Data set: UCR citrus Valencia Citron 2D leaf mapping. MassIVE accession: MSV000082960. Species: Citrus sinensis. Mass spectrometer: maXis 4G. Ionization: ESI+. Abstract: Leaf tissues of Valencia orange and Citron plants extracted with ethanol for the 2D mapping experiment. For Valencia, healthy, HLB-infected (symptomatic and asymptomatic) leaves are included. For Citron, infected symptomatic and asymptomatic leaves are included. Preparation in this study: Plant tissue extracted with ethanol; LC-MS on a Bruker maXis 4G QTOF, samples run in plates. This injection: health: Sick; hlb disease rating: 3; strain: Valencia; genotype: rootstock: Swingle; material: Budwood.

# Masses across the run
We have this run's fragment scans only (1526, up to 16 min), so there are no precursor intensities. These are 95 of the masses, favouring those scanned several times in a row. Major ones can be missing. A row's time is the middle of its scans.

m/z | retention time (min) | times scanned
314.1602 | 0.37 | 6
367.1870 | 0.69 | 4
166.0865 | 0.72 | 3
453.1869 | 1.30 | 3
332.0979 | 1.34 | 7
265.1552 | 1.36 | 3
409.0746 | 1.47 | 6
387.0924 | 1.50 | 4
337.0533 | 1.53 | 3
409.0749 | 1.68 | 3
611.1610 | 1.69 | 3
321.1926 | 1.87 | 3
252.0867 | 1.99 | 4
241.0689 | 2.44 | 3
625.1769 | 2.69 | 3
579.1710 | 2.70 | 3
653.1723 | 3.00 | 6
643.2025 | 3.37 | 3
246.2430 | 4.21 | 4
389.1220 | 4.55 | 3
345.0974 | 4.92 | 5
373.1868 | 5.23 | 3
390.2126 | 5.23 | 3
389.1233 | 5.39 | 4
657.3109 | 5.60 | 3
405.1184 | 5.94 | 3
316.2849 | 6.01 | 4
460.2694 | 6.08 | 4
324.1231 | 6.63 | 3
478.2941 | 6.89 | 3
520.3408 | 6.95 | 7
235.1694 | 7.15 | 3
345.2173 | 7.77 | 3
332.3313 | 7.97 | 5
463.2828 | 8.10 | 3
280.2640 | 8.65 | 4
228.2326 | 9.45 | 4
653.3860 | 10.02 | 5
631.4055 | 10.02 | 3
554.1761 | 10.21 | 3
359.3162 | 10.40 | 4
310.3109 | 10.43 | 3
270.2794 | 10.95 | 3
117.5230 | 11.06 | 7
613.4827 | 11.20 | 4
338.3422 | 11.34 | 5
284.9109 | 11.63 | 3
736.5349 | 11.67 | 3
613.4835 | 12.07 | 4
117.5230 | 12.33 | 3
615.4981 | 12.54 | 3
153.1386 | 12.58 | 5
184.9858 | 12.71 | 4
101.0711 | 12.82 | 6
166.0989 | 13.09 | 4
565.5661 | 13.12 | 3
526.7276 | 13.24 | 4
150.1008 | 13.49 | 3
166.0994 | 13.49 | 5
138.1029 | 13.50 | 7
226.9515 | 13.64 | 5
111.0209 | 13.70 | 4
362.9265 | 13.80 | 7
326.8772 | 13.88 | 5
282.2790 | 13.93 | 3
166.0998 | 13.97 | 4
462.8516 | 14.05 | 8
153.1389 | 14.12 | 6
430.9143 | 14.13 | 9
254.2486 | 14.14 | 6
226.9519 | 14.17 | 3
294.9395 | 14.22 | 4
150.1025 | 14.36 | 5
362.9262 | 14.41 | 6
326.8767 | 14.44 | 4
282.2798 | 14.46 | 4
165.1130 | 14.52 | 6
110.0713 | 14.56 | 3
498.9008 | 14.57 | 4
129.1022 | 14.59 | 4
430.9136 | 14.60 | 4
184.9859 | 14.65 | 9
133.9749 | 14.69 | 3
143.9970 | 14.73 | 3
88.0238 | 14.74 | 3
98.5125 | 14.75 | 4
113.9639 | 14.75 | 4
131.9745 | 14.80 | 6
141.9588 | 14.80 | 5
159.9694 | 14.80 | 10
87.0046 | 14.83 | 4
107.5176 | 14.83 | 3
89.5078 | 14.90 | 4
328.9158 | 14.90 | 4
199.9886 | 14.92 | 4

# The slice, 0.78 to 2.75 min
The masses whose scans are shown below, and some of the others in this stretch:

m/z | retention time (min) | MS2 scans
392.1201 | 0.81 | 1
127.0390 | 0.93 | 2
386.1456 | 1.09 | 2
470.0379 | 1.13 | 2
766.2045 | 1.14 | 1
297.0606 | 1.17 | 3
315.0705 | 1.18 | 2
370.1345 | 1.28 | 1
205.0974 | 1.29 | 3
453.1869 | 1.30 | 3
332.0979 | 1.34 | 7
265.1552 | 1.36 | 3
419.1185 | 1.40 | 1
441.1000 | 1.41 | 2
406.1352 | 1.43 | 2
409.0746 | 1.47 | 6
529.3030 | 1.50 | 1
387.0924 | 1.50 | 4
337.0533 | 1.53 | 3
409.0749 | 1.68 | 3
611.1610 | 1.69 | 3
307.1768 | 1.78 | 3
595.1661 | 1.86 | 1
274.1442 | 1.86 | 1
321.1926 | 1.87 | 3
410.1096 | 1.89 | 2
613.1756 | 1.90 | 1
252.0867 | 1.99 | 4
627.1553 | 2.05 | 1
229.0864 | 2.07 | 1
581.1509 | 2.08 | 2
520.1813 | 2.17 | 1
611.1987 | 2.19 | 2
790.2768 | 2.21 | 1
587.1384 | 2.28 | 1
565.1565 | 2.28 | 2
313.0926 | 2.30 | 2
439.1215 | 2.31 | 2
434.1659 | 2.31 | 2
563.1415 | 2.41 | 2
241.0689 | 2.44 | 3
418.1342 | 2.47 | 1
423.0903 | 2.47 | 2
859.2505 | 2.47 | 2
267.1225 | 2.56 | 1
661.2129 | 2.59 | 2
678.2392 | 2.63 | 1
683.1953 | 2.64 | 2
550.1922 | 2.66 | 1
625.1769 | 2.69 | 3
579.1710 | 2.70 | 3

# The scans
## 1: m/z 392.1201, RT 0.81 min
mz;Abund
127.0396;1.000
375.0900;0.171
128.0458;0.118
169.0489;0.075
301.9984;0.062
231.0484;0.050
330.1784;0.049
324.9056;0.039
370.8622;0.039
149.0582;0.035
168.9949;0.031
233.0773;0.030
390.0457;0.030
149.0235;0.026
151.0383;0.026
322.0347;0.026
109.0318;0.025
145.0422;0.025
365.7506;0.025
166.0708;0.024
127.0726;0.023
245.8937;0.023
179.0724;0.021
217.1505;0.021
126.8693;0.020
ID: C15H22NO11+; most likely C15H18O11 as [M+NH4]+. No structure assigned.
Structure candidates for C15H18O11 [M+NH4]+, most likely first:
  O=C(O)CC(=O)OCC1OC(Oc2cc(O)cc(O)c2)C(O)C(O)C1O (in silico): 18%
  none of these: 82%
Annotated peaks:
  375.0900 C15H19O11+ (NH3 lost)
  231.0484 C9H11O7+ (C6H11NO4 lost)
  169.0489 C8H9O4+
  127.0396 C6H7O3+

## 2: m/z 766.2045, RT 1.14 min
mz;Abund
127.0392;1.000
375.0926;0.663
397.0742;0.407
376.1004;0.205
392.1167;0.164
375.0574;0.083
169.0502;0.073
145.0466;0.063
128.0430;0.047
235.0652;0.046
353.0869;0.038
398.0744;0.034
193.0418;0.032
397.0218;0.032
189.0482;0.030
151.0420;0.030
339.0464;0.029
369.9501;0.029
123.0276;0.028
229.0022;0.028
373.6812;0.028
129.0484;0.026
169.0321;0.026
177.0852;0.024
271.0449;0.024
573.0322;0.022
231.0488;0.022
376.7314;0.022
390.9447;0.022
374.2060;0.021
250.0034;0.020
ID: C30H40NO22+; most likely C15H18O11 as [2M+NH4]+. No structure assigned. This ion alone may not settle the call.
Annotated peaks:
  397.0742 C17H17O11+
  392.1167 C15H22NO11+
  376.1004 C18H18NO8+
  375.0926 C15H19O11+
  375.0574 C14H15O12+
  169.0502 C8H9O4+
  127.0392 C6H7O3+

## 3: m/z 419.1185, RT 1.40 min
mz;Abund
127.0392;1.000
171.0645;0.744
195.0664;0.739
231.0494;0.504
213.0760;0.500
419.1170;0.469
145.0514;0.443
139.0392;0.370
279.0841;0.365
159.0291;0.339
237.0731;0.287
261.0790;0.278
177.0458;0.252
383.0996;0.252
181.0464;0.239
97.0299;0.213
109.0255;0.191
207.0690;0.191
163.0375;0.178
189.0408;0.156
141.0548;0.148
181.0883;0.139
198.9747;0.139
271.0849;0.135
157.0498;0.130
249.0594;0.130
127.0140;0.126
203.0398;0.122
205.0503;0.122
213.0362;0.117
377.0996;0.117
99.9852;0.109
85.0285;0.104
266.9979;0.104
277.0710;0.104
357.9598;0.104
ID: C17H23O12+; most likely C17H22O12 as [M+H]+. No structure assigned.
Structure candidates for C17H22O12 [M+H]+, most likely first:
  COc1cc(OC2OC(COC(=O)CC(=O)O)C(O)C(O)C2O)cc(OC)c1O (in silico): 10%
  COc1cc(OC2OC(COC(=O)CC(=O)O)C(O)C(O)C2O)cc(O)c1OC (in silico): 3%
  none of these: 87%
Annotated peaks:
  419.1170 precursor
  383.0996 C17H19O10+ (2 H2O lost)
  279.0841 C14H15O6+ (C3H8O6 lost)
  277.0710 C14H13O6+
  266.9979 C7H7O11+ (C10H16O lost)
  261.0790 C7H17O10+ (C10H6O2 lost)
  249.0594 C9H13O8+ (C8H10O4 lost)
  231.0494 C9H11O7+ (C8H12O5 lost)
  213.0760 C10H13O5+
  205.0503 C11H9O4+
  195.0664 C10H11O4+
  189.0408 C7H9O6+
  171.0645 C8H11O4+
  163.0375 C9H7O3+
  159.0291 C6H7O5+
  157.0498 C7H9O4+
  141.0548 C7H9O3+
  139.0392 C7H7O3+
  127.0392 C6H7O3+
  85.0285 C4H5O2+

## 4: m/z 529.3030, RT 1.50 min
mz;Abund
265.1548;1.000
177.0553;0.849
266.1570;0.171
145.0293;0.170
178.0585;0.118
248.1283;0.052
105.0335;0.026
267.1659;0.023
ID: Ion formula C28H41N4O6+; adduct and structure open.
Annotated peaks:
  265.1548 C14H21N2O3+
  248.1283 C14H18NO3+
  177.0553 C10H9O3+
  145.0293 C9H5O2+

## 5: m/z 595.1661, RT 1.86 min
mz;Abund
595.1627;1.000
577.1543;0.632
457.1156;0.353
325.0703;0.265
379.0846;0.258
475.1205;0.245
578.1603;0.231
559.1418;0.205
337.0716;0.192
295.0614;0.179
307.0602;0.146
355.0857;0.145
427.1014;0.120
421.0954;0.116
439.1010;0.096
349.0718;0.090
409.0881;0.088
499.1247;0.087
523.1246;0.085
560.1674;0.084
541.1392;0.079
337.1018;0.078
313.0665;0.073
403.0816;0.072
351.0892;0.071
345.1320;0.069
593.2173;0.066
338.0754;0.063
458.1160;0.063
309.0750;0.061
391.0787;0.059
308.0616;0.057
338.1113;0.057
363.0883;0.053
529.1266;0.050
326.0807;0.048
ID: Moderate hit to Vicenin 2, c1cc(-c2cc(=O)c3c(O)c(C4OC(CO)C(O)C(O)C4O)c(O)c(C4OC(CO)C(O)C(O)C4O)c3o2)ccc1O; C27H30O15 as [M+H]+. The formula is firmer than the structure. Ambiguous: 5,7-dihydroxy-3-(4-hydroxyphenyl)-6,8-bis[3,4,5-trihydroxy-6-(hydroxymethyl)oxan-2-yl]chromen-4-one (O=c1c(-c2ccc(O)cc2)coc2c(C3OC(CO)C(O)C(O)C3O)c(O)c(C3OC(CO)C(O)C(O)C3O)c(O)c12) fits too.
Annotated peaks:
  595.1627 precursor
  577.1543 C27H29O14+ (H2O lost)
  559.1418 C27H27O13+ (2 H2O lost)
  523.1246 C27H23O11+
  499.1247 C25H23O11+
  475.1205 C23H23O11+ (C4H8O4 lost)
  427.1014 C22H19O9+ (C5H12O6 lost)
  421.0954 C16H21O13+ (C11H10O2 lost)
  379.0846 C14H19O12+
  355.0857 C12H19O12+
  337.0716 C19H13O6+
  325.0703 C18H13O6+
  309.0750 C18H13O5+
  307.0602 C18H11O5+
  295.0614 C17H11O5+

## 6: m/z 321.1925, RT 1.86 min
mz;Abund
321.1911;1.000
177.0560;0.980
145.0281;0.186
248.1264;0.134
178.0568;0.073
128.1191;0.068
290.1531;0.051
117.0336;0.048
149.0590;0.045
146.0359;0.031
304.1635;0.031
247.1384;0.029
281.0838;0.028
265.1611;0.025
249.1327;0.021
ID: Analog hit: Feruloyl agmatine | COc1cc(C=CC(=O)NCCCCN=C(N)N)ccc1O | [M+H]+ | delta +14.0157 | +CH2. So [M+H]+ of C16H24N4O3. Treat the relationship as a lead only.
Annotated peaks:
  321.1911 precursor
  304.1635 C16H22N3O3+ (NH3 lost)
  177.0560 C10H9O3+ (C6H16N4 lost)
  149.0590 C9H9O2+ (C7H16N4O lost)
  145.0281 C9H5O2+ (C7H20N4O lost)
  128.1191 C6H14N3+ (C10H11NO3 lost)
  117.0336 C8H5O+

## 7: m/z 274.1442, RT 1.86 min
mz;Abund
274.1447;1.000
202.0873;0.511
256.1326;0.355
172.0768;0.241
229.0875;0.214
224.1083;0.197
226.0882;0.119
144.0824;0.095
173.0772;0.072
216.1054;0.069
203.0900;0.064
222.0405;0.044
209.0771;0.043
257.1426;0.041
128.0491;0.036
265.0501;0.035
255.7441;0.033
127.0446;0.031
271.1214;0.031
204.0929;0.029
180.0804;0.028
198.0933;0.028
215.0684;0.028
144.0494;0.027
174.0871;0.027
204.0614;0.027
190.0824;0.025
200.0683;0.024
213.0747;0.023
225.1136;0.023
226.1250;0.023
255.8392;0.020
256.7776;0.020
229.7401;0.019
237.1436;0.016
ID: C16H20NO3+; most likely C16H19NO3 as [M+H]+. No structure assigned.
Structure candidates, most likely first:
  COc1c(CC2OC2(C)C)c(=O)n(C)c2ccccc12 as [M+H]+: 14%
  Edulinine, COc1c(CC(O)C(C)(C)O)c(=O)n(C)c2ccccc12 as [M+H-H2O]+: 11%
  Orijanone, COc1c(CC(=O)C(C)C)c(=O)n(C)c2ccccc12 as [M+H]+: 11%
  COc1c2c(nc3c(C)cccc13)OC(C(C)(C)O)C2 as [M+H]+ (in silico): 6%
  none of these: 58%
Annotated peaks:
  274.1447 precursor
  256.1326 C16H18NO2+ (H2O lost)
  229.0875 C14H13O3+ (C2H7N lost)
  224.1083 C15H14NO+
  215.0684 C13H11O3+ (C3H9N lost)
  202.0873 C12H12NO2+ (C4H8O lost)
  180.0804 C13H10N+
  172.0768 C11H10NO+ (C5H10O2 lost)
  128.0491 C9H6N+ (C7H14O3 lost)

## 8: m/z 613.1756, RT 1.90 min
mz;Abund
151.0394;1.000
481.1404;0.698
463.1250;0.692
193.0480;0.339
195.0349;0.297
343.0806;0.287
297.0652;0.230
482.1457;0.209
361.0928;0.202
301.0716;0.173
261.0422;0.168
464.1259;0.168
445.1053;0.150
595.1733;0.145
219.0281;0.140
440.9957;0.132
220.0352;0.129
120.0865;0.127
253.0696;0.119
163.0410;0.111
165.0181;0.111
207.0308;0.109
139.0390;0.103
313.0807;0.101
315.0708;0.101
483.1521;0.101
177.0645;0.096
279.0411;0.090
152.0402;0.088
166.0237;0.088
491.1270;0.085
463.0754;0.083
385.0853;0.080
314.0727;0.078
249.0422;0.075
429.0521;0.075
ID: C27H33O16+; most likely C27H32O16 as [M+H]+. No structure assigned.
Annotated peaks:
  483.1521 C22H27O12+ (C5H6O4 lost)
  463.0754 C17H19O15+ (C10H14O lost)
  440.9957 C16H9O15+ (C11H24O lost)
  429.0521 C13H17O16+ (C14H16 lost)
  361.0928 C18H17O8+
  343.0806 C18H15O7+
  315.0708 C13H15O9+
  301.0716 C16H13O6+
  253.0696 C12H13O6+
  219.0281 C11H7O5+
  193.0480 C10H9O4+
  165.0181 C8H5O4+
  151.0394 C8H7O3+
  139.0390 C7H7O3+

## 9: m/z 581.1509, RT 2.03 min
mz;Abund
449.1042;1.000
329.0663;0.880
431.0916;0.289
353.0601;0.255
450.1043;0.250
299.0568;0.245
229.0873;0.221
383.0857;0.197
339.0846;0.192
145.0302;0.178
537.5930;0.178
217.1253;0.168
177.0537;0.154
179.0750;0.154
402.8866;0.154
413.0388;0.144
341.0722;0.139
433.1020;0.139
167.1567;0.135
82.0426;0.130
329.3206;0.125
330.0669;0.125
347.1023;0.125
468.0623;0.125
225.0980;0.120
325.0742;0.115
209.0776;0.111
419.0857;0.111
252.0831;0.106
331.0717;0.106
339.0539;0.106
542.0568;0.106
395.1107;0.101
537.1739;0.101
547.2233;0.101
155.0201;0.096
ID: Ion formula C26H29O15+; adduct and structure open.
Annotated peaks:
  449.1042 C21H21O11+ (C5H8O4 lost)
  395.1107 C22H19O7+ (C4H10O8 lost)
  341.0722 C11H17O12+
  339.0846 C19H15O6+
  339.0539 C11H15O12+
  329.0663 C17H13O7+
  325.0742 C11H17O11+
  299.0568 C16H11O6+
  229.0873 C14H13O3+
  225.0980 C8H17O7+
  177.0537 C10H9O3+

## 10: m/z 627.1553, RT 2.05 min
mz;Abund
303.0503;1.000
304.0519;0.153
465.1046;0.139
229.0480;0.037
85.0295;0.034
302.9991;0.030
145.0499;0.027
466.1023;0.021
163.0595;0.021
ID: C27H31O17+; most likely C27H30O17 as [M+H]+. No structure assigned.
Structure candidates for C27H30O17 [M+H]+, most likely first:
  q-Gal-glu, O=c1c(OC2OC(CO)C(O)C(O)C2O)c(-c2ccc(O)c(O)c2)oc2cc(OC3OC(CO)C(O)C(O)C3O)cc(O)c12: 24%
  Quercetin 3-gentiobioside, O=c1c(OC2OC(COC3OC(CO)C(O)C(O)C3O)C(O)C(O)C2O)c(-c2ccc(O)c(O)c2)oc2cc(O)cc(O)c12: 7%
  Quercetin 3-O-sophoroside, O=c1c(OC2OC(CO)C(O)C(O)C2OC2OC(CO)C(O)C(O)C2O)c(-c2ccc(O)c(O)c2)oc2cc(O)cc(O)c12: 7%
  Quercetin-3,4'-O-di-beta-glucoside, O=c1c(OC2OC(CO)C(O)C(O)C2O)c(-c2ccc(OC3OC(CO)C(O)C(O)C3O)c(O)c2)oc2cc(O)cc(O)c12: 4%
  Quercetin 3-beta-laminaribioside, O=c1c(OC2OC(CO)C(O)C(OC3OC(CO)C(O)C(O)C3O)C2O)c(-c2ccc(O)c(O)c2)oc2cc(O)cc(O)c12: 4%
  none of these: 54%
Annotated peaks:
  465.1046 C21H21O12+ (C6H10O5 lost)
  303.0503 C15H11O7+

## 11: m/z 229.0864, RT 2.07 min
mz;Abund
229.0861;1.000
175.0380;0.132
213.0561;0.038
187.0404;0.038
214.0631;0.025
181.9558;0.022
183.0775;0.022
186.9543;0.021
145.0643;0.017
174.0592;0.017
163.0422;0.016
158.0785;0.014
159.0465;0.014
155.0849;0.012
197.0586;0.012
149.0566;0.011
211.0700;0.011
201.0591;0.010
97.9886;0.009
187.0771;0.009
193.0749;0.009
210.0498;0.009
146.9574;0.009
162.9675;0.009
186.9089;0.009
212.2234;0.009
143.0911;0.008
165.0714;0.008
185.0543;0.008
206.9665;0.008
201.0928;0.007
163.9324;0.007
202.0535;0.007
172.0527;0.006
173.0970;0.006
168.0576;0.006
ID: Ion formula C14H13O3+; adduct and structure open.
Structure candidates for C14H12O3 [M+H]+, most likely first:
  Seselin, CC1(C)C=Cc2c(ccc3ccc(=O)oc23)O1: 10%
  angenomalin, C=C(C)C1Cc2c(ccc3ccc(=O)oc23)O1: 10%
  2-prop-1-en-2-yl-2,3-dihydrofuro[2,3-g]chromen-6-one, C=C(C)C1Cc2cc3oc(=O)ccc3cc2O1: 7%
  none of these: 73%
Annotated peaks:
  229.0861 precursor
  213.0561 C13H9O3+ (CH4 lost)
  197.0586 C13H9O2+ (CH4O lost)
  187.0404 C11H7O3+ (C3H6 lost)
  175.0380 C10H7O3+ (C4H6 lost)
  173.0970 C12H13O+ (C2O2 lost)
  155.0849 C12H11+ (C2H2O3 lost)
  145.0643 C10H9O+ (C4H4O2 lost)

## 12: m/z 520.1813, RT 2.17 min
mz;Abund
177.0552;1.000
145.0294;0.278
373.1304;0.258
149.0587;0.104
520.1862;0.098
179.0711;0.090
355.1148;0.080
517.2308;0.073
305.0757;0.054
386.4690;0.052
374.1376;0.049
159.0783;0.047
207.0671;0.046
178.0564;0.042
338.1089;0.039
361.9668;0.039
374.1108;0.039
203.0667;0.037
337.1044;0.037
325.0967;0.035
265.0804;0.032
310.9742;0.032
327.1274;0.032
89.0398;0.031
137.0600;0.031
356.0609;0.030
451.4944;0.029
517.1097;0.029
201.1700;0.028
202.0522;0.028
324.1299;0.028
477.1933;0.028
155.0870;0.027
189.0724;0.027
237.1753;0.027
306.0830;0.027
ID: C25H30NO11+; most likely C25H29NO11 as [M+H]+. No structure assigned.
Structure candidates for C25H29NO11 [M+H]+, most likely first:
  COc1cc(C(O)C(CO)Oc2ccc(C=CC(=O)NC(CCC(=O)O)C(=O)O)cc2OC)ccc1O (in silico): 21%
  none of these: 79%
Annotated peaks:
  520.1862 precursor
  374.1376 C23H20NO4+
  355.1148 C20H19O6+ (C5H11NO5 lost)
  179.0711 C10H11O3+
  177.0552 C10H9O3+
  149.0587 C9H9O2+
  145.0294 C9H5O2+

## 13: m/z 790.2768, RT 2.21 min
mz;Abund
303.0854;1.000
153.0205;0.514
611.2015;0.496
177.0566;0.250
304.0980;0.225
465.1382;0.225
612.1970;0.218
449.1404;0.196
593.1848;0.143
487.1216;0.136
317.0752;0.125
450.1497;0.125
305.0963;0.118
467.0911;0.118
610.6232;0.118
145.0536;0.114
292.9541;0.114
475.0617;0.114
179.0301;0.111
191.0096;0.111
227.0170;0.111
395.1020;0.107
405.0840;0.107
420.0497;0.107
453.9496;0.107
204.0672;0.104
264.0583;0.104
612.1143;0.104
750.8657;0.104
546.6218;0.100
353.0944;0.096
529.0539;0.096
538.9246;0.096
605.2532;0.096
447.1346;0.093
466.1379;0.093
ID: Ion formula C34H48NO20+; adduct and structure open.
Annotated peaks:
  593.1848 C28H33O14+ (C6H15NO6 lost)
  465.1382 C22H25O11+
  449.1404 C22H25O10+
  447.1346 C15H27O15+
  395.1020 C11H23O15+
  305.0963 C23H13O+
  304.0980 C19H14NO3+
  303.0854 C16H15O6+
  227.0170 C9H7O7+
  204.0672 C11H10NO3+

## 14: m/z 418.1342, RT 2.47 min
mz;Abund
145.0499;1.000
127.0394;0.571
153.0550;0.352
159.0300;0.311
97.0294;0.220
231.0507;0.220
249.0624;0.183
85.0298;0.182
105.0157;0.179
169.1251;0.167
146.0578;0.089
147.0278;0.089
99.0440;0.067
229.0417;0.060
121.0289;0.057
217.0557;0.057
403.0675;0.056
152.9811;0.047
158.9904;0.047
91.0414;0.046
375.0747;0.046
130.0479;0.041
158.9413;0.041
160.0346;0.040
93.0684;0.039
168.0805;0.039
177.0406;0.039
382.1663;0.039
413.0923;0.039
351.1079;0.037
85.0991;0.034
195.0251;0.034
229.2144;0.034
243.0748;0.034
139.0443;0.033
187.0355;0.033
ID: C17H24NO11+; most likely C17H20O11 as [M+NH4]+. No structure assigned. Class: Organooxygen compounds.
Structure candidates for C17H20O11 [M+NH4]+, most likely first:
  COC(=O)c1ccccc1OC1OC(COC(=O)CC(=O)O)C(O)C(O)C1O (in silico): 11%
  none of these: 89%
Annotated peaks:
  231.0507 C9H11O7+ (C8H13NO4 lost)
  217.0557 C5H13O9+
  159.0300 C6H7O5+
  153.0550 C8H9O3+
  147.0278 C5H7O5+
  145.0499 C6H9O4+
  127.0394 C6H7O3+
  121.0289 C7H5O2+
  99.0440 C5H7O2+
  97.0294 C5H5O2+
  85.0298 C4H5O2+

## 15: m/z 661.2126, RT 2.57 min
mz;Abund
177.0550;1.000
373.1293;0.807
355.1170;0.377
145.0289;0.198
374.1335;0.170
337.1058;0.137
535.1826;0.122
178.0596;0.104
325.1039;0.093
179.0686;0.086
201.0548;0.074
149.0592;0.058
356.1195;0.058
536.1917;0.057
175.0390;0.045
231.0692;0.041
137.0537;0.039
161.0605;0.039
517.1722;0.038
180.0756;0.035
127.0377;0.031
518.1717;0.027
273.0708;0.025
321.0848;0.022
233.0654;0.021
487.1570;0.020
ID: Ion formula C32H37O15+; adduct and structure open.
Annotated peaks:
  535.1826 C26H31O12+ (C6H6O3 lost)
  373.1293 C20H21O7+
  355.1170 C20H19O6+
  337.1058 C20H17O5+
  325.1039 C19H17O5+
  231.0692 C6H15O9+
  201.0548 C12H9O3+
  179.0686 C10H11O3+
  177.0550 C10H9O3+
  175.0390 C10H7O3+
  149.0592 C9H9O2+
  145.0289 C9H5O2+

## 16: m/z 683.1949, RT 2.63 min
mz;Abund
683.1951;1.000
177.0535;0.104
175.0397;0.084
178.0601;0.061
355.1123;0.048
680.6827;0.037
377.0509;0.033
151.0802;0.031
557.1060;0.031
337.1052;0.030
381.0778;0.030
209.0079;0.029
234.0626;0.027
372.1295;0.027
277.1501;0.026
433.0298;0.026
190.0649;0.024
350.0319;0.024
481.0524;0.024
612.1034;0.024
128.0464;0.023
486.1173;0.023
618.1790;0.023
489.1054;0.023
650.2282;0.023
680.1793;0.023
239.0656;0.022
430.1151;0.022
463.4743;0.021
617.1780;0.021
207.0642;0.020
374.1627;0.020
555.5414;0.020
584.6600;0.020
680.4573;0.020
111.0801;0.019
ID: Ion formula C32H36NaO15+; adduct and structure open. This ion alone may not settle the call.
Annotated peaks:
  683.1951 precursor
  617.1780 C28H34NaO14+ (C4H2O lost)
  489.1054 C23H21O12+ (C9H15NaO3 lost)
  239.0656 C13H12NaO3+
  209.0079 C9H5O6+
  175.0397 C10H7O3+
  111.0801 C7H11O+

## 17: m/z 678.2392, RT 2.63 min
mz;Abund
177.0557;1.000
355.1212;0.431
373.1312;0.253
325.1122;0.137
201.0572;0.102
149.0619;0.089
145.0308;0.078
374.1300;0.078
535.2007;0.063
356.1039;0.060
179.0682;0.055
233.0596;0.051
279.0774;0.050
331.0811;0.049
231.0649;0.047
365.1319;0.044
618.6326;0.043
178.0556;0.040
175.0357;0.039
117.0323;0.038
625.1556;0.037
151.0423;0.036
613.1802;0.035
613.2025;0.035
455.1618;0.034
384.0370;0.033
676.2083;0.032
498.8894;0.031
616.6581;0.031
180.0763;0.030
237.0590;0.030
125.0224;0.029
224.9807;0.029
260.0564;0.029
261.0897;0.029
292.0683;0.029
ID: Ion formula C32H40NO15+; adduct and structure open.
Annotated peaks:
  374.1300 C12H24NO12+
  355.1212 C13H23O11+
  331.0811 C17H15O7+
  325.1122 C12H21O10+
  233.0596 C16H9O2+
  231.0649 C13H11O4+
  177.0557 C10H9O3+

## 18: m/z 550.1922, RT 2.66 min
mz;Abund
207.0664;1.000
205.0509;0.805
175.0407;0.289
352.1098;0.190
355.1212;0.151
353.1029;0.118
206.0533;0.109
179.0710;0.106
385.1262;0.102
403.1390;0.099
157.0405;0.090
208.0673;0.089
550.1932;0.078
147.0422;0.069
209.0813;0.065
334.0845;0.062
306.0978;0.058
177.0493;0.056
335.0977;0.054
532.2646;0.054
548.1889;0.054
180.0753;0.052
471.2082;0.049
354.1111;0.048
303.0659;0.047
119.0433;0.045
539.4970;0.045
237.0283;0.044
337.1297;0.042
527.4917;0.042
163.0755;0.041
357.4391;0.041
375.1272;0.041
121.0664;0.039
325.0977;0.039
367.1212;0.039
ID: C26H32NO12+; most likely C26H31NO12 as [M+H]+. No structure assigned.
Structure candidates for C26H31NO12 [M+H]+, most likely first:
  COc1cc(C(O)C(CO)Oc2c(OC)cc(C=CC(=O)NC(CCC(=O)O)C(=O)O)cc2OC)ccc1O (in silico): 15%
  none of these: 85%
Annotated peaks:
  403.1390 C21H23O8+ (C5H9NO4 lost)
  385.1262 C21H21O7+ (C5H11NO5 lost)
  375.1272 C16H23O10+ (C10H9NO2 lost)
  355.1212 C13H23O11+ (C13H9NO lost)
  354.1111 C23H16NO3+
  353.1029 C20H17O6+ (C6H15NO6 lost)
  337.1297 C17H21O7+
  335.0977 C13H19O10+
  306.0978 C15H16NO6+
  209.0813 C11H13O4+
  207.0664 C11H11O4+
  205.0509 C11H9O4+
  179.0710 C10H11O3+
  163.0755 C10H11O2+

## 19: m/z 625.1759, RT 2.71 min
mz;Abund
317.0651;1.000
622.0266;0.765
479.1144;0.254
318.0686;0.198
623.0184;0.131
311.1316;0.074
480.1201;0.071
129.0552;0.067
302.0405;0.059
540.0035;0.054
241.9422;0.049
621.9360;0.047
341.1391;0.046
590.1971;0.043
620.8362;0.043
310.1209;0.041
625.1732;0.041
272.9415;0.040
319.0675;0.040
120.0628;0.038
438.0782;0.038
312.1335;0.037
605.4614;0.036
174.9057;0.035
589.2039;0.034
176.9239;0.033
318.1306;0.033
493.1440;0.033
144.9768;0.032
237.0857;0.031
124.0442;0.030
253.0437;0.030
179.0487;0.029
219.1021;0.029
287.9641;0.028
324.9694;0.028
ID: Ion formula C28H33O16+; adduct and structure open.
Annotated peaks:
  625.1732 precursor
  479.1144 C22H23O12+ (C6H10O4 lost)
  341.1391 C20H21O5+
  317.0651 C16H13O7+
  311.1316 C12H23O9+
  129.0552 C6H9O3+

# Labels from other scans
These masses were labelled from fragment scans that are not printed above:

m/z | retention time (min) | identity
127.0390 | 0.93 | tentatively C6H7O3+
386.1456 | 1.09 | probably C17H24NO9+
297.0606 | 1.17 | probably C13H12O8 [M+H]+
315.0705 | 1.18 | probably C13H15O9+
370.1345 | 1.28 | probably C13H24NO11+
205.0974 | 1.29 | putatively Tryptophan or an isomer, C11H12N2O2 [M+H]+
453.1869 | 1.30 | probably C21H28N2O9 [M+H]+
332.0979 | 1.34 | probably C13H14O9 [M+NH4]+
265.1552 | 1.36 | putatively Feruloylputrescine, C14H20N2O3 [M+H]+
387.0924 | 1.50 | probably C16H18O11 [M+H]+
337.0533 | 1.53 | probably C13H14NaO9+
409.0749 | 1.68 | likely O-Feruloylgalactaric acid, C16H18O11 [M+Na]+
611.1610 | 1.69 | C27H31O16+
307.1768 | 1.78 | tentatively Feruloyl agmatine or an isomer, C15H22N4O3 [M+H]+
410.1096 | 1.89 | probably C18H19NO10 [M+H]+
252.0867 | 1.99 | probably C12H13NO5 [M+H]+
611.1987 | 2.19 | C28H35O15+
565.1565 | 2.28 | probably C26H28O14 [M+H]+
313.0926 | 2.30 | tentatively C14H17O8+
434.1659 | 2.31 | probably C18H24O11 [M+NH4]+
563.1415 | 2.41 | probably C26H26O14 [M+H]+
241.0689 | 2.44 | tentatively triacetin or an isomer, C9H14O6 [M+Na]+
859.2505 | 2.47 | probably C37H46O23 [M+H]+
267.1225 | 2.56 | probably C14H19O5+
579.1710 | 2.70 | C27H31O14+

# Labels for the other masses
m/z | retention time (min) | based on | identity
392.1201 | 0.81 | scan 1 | probably C15H18O11 [M+NH4]+
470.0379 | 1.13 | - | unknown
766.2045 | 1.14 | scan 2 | probably C15H18O11 [2M+NH4]+
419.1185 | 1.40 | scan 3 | probably C17H22O12 [M+H]+
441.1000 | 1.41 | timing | probably [M+Na]+ of the molecule that gives 419.1185 (C17H22O12)
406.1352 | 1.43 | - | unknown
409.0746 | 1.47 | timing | probably [M+Na]+ of the molecule that gives 387.0924 (C16H18O11)
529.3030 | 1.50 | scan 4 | C28H41N4O6+
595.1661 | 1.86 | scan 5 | tentatively Vicenin 2 or an isomer, C27H30O15 [M+H]+
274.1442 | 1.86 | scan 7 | probably C16H19NO3 [M+H]+
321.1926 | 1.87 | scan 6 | probably C16H24N4O3 [M+H]+
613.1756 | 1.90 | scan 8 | probably C27H32O16 [M+H]+
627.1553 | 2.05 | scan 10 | probably C27H30O17 [M+H]+
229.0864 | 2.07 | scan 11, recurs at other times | C14H13O3+ (perhaps background, or a peak's tail)
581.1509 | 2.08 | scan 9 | C26H29O15+
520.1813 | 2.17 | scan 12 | probably C25H29NO11 [M+H]+
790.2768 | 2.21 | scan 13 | C34H48NO20+
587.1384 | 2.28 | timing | probably [M+Na]+ of the molecule that gives 565.1565 (C26H28O14)
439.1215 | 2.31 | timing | probably [M+Na]+ of the molecule that gives 434.1659 (C18H24O11)
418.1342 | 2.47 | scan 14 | probably C17H20O11 [M+NH4]+
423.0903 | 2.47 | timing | probably [M+Na]+ of the molecule that gives 418.1342 (C17H20O11)
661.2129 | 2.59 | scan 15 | C32H37O15+
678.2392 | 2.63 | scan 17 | C32H40NO15+
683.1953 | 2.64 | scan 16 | probably C32H36NaO15+
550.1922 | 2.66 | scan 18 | probably C26H31NO12 [M+H]+
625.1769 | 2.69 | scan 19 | C28H33O16+

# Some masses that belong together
- At 1.40 min, 2 masses probably come from one molecule, C17H22O12: 419.1185 [M+H]+ and 441.1000 [M+Na]+.
- At 1.50 min, 2 masses probably come from one molecule, C16H18O11: 387.0924 [M+H]+ and 409.0746 [M+Na]+.
- At 2.28 min, 2 masses probably come from one molecule, C26H28O14: 565.1565 [M+H]+ and 587.1384 [M+Na]+.
- At 2.31 min, 2 masses probably come from one molecule, C18H24O11: 434.1659 [M+NH4]+ and 439.1215 [M+Na]+.
- At 2.47 min, 2 masses probably come from one molecule, C17H20O11: 418.1342 [M+NH4]+ and 423.0903 [M+Na]+.